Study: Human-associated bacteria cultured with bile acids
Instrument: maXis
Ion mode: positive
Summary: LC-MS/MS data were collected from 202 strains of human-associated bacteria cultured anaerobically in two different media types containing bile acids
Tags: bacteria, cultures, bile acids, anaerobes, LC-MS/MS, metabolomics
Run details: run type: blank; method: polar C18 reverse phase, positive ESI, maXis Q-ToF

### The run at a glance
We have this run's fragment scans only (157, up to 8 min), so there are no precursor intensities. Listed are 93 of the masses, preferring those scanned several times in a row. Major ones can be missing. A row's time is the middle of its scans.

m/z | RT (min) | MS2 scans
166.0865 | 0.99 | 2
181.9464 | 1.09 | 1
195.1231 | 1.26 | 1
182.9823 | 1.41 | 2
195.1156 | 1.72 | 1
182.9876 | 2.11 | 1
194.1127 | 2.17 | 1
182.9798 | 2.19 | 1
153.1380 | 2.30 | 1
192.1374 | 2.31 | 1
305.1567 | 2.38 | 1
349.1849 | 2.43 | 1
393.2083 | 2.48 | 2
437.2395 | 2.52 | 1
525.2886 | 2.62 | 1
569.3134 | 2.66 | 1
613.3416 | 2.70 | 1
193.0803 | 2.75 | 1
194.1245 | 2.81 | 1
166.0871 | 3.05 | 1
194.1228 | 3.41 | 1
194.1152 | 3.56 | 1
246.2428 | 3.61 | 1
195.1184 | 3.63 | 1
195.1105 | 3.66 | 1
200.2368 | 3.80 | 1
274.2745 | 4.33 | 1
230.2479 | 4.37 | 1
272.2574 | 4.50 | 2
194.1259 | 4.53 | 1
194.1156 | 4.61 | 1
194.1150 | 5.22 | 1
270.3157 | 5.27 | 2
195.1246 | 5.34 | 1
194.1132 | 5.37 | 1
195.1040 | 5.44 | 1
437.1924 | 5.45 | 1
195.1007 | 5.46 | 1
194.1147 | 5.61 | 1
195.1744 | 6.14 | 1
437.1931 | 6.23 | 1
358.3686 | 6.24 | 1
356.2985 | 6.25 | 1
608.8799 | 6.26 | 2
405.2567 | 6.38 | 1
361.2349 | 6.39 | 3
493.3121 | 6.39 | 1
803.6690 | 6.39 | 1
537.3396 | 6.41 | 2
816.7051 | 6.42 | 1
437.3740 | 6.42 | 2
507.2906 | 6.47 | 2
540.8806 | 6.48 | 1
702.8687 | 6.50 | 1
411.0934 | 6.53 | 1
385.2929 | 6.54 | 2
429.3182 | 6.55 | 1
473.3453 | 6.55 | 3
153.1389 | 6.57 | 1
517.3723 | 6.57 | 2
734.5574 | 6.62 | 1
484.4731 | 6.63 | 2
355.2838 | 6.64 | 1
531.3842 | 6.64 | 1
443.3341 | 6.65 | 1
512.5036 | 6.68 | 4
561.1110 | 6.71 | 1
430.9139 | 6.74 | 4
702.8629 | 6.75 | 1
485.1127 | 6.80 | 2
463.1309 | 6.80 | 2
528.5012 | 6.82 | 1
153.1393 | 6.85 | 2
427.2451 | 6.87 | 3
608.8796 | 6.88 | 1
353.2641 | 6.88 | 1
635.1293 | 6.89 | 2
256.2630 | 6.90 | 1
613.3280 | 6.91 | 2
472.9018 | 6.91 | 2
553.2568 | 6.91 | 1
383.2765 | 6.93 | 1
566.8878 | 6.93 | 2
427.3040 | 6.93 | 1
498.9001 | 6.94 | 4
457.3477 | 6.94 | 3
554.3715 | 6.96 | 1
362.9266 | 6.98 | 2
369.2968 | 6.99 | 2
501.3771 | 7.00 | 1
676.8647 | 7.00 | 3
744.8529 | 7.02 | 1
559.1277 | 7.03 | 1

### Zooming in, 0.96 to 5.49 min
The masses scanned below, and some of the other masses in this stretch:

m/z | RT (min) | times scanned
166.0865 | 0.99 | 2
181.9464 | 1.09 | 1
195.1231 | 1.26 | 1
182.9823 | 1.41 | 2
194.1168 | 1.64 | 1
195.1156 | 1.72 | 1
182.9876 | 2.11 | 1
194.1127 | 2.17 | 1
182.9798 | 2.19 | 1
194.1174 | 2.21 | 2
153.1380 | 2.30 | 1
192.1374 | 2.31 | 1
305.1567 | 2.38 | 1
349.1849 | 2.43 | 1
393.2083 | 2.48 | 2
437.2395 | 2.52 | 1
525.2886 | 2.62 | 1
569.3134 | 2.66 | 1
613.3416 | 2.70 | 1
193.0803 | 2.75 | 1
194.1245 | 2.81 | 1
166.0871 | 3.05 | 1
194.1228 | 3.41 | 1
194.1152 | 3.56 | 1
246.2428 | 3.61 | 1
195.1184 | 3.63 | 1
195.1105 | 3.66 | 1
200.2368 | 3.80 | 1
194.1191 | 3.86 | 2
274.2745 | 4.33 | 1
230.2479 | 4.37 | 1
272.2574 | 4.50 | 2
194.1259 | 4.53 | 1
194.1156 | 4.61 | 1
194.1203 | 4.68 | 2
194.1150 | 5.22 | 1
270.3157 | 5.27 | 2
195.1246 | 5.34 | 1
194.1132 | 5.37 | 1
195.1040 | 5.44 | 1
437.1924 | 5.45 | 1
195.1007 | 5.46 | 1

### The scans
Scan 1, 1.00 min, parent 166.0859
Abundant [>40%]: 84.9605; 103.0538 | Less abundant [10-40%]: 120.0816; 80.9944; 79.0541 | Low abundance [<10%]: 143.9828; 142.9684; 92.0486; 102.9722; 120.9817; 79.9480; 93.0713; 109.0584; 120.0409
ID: Composition C9H12NO2+; not identified further. Some main peaks are unassigned, so the spectrum may be mixed.

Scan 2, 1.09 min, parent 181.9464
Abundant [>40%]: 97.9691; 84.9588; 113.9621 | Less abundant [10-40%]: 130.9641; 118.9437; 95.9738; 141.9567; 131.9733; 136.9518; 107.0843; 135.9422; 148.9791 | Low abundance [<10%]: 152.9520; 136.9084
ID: Likely inorganic or metal-containing ion. Confidence 0.65.

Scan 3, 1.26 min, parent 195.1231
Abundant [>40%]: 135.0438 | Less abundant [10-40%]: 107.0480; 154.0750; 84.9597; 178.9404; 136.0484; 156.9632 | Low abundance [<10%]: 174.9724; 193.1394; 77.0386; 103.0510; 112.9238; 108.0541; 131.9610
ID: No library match. Formula: undetermined.

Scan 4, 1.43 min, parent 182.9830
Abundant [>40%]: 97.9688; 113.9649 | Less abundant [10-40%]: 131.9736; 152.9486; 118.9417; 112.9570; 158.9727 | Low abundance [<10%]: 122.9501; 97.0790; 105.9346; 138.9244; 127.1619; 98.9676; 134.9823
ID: Likely inorganic or metal-containing ion. Confidence 0.65.

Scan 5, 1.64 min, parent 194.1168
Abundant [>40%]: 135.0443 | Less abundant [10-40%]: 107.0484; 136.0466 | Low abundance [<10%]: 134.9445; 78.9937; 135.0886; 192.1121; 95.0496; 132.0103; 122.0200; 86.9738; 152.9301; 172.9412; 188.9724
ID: Composition C11H16NO2+; not identified further. This scan alone may not settle the call. Confidence 0.97.
Structure candidates, most likely first:
- (4-carboxyphenyl)methyl-trimethylazanium, C[N+](C)(C)Cc1ccc(C(=O)O)cc1 as [M]+ (13%)
- 2-phenyl-2-(trimethylazaniumyl)acetate, C[N+](C)(C)C(C(=O)[O-])c1ccccc1 as [M+H]+ (3%)
- C[N+](C)(C)CC(=O)c1ccc(O)cc1 as [M]+ (in silico) (3%)
- other (81%)
Peak formulas, by exact mass:
- m/z 95.0496 C6H7O+ (C5H9NO lost)
- m/z 107.0484 C7H7O+ (C4H9NO lost)
- m/z 135.0443 C8H7O2+ (C3H9N lost)

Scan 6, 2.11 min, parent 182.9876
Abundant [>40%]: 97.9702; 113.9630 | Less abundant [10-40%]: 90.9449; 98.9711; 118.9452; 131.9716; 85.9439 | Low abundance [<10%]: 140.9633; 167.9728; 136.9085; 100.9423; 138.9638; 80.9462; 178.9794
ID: Tentative composition C9H4NaOS+. Some main peaks are unassigned, so the spectrum may be mixed.

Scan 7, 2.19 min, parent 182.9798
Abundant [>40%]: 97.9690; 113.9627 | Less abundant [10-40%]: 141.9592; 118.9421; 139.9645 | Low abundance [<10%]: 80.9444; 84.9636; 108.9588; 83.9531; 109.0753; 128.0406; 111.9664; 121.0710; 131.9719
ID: Likely inorganic or metal-containing ion. This scan alone may not settle the call. Confidence 0.75.

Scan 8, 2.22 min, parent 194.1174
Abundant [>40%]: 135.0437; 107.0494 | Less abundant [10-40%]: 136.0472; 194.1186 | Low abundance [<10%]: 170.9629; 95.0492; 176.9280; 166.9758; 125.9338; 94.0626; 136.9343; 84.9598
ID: Composition C11H16NO2+; not identified further. This scan alone may not settle the call. Confidence 0.97.
Peak formulas, by exact mass:
- m/z 107.0494 C7H7O+ (C4H9NO lost)
- m/z 135.0437 C8H7O2+ (C3H9N lost)
- m/z 194.1186 precursor

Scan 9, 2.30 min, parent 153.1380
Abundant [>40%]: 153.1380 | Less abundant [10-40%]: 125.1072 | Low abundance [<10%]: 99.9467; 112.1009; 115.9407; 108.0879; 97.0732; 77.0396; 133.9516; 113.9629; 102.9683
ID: Composition C9H17N2+; not identified further. This scan alone may not settle the call.

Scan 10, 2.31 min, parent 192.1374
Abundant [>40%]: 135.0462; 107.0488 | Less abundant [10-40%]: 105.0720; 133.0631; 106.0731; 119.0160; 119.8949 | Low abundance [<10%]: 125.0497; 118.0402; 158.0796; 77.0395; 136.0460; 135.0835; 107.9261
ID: Composition C12H18NO+; not identified further. This scan alone may not settle the call. Some main peaks are unassigned, so the spectrum may be mixed.

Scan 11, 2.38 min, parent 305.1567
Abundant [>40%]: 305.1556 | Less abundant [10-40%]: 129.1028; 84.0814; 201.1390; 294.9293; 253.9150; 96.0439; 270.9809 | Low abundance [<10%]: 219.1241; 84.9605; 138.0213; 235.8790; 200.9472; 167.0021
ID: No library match. Formula: undetermined. Small ions: 84.0814 C5H10N+. Commonly read as 84.0814 (lysine or pipecolate immonium), though other structures fit.

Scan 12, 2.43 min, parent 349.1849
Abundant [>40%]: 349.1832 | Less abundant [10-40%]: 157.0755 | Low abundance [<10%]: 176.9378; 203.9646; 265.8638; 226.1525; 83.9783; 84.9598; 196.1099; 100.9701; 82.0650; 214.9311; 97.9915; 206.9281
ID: Tentative composition C18H23F2N4O+. This scan alone may not settle the call.

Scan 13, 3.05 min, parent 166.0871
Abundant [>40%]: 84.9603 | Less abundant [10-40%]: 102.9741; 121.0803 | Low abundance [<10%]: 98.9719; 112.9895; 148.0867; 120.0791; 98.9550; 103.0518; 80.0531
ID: Composition C9H12NO2+; not identified further. Some main peaks are unassigned, so the spectrum may be mixed.

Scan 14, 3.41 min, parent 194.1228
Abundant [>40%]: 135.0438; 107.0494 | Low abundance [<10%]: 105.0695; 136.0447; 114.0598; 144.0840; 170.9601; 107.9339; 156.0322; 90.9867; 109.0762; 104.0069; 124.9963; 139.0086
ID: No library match. Formula: undetermined.

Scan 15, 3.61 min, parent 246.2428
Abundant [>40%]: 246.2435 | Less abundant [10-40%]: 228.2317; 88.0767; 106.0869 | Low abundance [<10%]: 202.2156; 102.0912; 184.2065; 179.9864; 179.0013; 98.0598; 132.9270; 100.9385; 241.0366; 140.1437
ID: Composition C14H32NO2+; not identified further. This scan alone may not settle the call. Confidence 0.98.
Peak formulas, by exact mass:
- m/z 102.0912 C5H12NO+ (C9H20O lost)
- m/z 106.0869 C4H12NO2+ (C10H20 lost)
- m/z 184.2065 C12H26N+ (C2H6O2 lost)
- m/z 202.2156 C12H28NO+ (C2H4O lost)
- m/z 228.2317 C14H30NO+ (H2O lost)
- m/z 246.2435 precursor

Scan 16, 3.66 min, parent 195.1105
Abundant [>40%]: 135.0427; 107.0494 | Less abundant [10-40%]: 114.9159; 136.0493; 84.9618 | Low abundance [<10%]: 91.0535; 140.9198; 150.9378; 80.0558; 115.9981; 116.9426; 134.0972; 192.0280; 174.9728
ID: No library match. Formula: undetermined. Small ions: 91.0535 C7H7+.

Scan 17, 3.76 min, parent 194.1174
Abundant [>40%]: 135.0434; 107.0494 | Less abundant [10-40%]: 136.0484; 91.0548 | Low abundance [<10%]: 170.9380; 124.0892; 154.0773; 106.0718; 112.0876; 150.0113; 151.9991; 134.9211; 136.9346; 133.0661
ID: Composition C11H16NO2+; not identified further. This scan alone may not settle the call. Confidence 0.96.
Peak formulas, by exact mass:
- m/z 91.0548 C7H7+ (C4H9NO2 lost)
- m/z 107.0494 C7H7O+ (C4H9NO lost)
- m/z 135.0434 C8H7O2+ (C3H9N lost)

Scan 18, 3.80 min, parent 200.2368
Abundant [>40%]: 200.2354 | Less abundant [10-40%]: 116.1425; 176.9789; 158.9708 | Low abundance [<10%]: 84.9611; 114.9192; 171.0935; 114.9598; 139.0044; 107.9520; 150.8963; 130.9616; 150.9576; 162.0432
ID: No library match. Formula: undetermined. Small ions: 116.1425 C7H18N+.

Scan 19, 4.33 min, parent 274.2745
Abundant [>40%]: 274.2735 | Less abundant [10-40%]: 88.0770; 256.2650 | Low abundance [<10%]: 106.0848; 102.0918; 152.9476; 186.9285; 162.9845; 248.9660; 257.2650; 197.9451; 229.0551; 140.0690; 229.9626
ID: Composition C16H36NO2+; not identified further.

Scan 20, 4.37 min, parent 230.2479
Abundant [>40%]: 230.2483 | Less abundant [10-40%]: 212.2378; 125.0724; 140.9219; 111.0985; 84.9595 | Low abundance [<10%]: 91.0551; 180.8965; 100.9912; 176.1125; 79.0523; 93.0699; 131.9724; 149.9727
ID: Tentative composition C14H32NO+.

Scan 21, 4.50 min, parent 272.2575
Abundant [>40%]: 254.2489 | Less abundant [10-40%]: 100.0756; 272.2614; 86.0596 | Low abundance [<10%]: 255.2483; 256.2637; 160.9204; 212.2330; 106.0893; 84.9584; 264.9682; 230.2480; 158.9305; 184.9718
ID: C16H34NO2+; most likely C16H33NO2 as [M+H]+. No structure assigned. Confidence 0.76.
Peak formulas, by exact mass:
- m/z 86.0596 C4H8NO+ (C12H26O lost)
- m/z 100.0756 C5H10NO+ (C11H24O lost)
- m/z 230.2480 C14H32NO+ (C2H2O lost)
- m/z 254.2489 C16H32NO+ (H2O lost)
- m/z 272.2614 precursor

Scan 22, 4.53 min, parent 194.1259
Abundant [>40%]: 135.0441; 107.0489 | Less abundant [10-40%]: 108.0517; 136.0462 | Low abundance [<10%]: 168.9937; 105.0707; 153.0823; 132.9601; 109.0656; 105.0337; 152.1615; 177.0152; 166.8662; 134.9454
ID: Tentative composition C12H17O2+. What was isolated is the M+1 isotope of that ion. Confidence 0.80.

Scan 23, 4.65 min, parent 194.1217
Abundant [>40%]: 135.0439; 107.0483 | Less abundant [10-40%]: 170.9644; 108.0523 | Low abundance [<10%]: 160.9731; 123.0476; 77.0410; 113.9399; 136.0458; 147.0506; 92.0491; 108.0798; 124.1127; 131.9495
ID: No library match. Formula: undetermined.

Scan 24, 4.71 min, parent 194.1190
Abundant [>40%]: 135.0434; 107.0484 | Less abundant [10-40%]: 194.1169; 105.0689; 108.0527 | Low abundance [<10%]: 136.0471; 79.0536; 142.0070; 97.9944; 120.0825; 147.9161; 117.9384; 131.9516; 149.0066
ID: Composition C11H16NO2+; not identified further. This scan alone may not settle the call. Confidence 0.92.
Structure candidates for C11H16NO2 [M]+, most likely first:
- (4-carboxyphenyl)methyl-trimethylazanium, C[N+](C)(C)Cc1ccc(C(=O)O)cc1 (22%)
- other (78%)
Peak formulas, by exact mass:
- m/z 79.0536 C6H7+ (C5H9NO2 lost)
- m/z 105.0689 C8H9+ (C3H7NO2 lost)
- m/z 107.0484 C7H7O+ (C4H9NO lost)
- m/z 135.0434 C8H7O2+ (C3H9N lost)
- m/z 194.1169 precursor

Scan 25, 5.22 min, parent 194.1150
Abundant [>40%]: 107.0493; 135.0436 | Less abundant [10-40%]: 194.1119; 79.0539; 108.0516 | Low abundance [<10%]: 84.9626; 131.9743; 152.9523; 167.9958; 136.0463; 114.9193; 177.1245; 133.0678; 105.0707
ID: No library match. Formula: undetermined.

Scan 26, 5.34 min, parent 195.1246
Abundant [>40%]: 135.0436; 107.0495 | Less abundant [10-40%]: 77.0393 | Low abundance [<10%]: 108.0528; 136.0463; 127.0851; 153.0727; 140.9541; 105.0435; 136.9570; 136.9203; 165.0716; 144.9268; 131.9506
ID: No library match. Ranked ion formulas (unconfirmed): C9H15N4O+, score 0.11.

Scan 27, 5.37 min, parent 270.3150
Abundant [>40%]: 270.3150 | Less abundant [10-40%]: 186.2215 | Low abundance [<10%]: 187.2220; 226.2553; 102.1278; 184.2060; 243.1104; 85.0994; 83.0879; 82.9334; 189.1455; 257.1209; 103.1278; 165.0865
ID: Composition C18H40N+; not identified further. This scan alone may not settle the call. Confidence 0.97.
Peak formulas, by exact mass:
- m/z 102.1278 C6H16N+ (C12H24 lost)
- m/z 184.2060 C12H26N+ (C6H14 lost)
- m/z 186.2215 C12H28N+ (C6H12 lost)
- m/z 270.3150 precursor

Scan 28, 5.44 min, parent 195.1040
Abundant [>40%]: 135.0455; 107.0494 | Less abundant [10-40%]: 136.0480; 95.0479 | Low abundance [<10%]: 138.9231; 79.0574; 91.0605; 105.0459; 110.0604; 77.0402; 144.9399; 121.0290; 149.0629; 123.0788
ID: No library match. Formula: undetermined.

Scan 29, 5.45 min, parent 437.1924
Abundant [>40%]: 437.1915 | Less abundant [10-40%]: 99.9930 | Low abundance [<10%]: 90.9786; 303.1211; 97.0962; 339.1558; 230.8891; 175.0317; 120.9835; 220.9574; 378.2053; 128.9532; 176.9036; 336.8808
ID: Tentative composition C24H30NaO6+. This scan alone may not settle the call.

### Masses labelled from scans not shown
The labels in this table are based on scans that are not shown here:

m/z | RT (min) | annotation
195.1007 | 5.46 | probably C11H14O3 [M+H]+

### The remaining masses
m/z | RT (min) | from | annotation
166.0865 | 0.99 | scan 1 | probably C9H12NO2+ (the spectrum may be mixed)
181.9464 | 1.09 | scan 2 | probably an inorganic or metal-containing ion
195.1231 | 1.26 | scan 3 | unassigned
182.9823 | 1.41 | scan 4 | probably an inorganic or metal-containing ion
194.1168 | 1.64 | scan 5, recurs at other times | probably C11H16NO2+ (perhaps background, or a peak's tail)
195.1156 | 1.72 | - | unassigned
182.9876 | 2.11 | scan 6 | tentatively C9H4NaOS+ (the spectrum may be mixed)
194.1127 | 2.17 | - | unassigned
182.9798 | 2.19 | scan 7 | probably an inorganic or metal-containing ion
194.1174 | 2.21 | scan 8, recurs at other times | probably C11H16NO2+ (perhaps background, or a peak's tail)
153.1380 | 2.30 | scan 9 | probably C9H17N2+
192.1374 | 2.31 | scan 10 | probably C12H18NO+ (the spectrum may be mixed)
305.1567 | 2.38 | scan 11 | unassigned
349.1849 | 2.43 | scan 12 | tentatively C18H23F2N4O+
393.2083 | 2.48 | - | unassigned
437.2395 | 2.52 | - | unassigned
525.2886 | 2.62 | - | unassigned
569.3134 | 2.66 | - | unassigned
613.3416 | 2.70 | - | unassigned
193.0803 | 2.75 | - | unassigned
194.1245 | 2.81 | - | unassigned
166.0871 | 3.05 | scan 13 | probably C9H12NO2+ (the spectrum may be mixed)
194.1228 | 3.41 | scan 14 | unassigned
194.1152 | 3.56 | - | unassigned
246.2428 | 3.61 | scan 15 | probably C14H32NO2+
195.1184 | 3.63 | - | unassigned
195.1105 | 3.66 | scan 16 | unassigned
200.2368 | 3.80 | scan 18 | unassigned
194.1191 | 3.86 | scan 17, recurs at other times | probably C11H16NO2+ (perhaps background, or a peak's tail)
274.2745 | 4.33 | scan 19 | probably C16H36NO2+
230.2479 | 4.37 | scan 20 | tentatively C14H32NO+
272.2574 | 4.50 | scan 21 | probably C16H33NO2 [M+H]+
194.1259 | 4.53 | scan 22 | perhaps an isotope peak of C12H17O2+
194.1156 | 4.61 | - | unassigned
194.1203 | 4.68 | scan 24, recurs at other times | probably C11H16NO2+ (perhaps background, or a peak's tail)
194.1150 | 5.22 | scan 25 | unassigned
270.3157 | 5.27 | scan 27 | probably C18H40N+
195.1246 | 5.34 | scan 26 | unassigned
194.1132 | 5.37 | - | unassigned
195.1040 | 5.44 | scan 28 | unassigned
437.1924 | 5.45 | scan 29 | tentatively C24H30NaO6+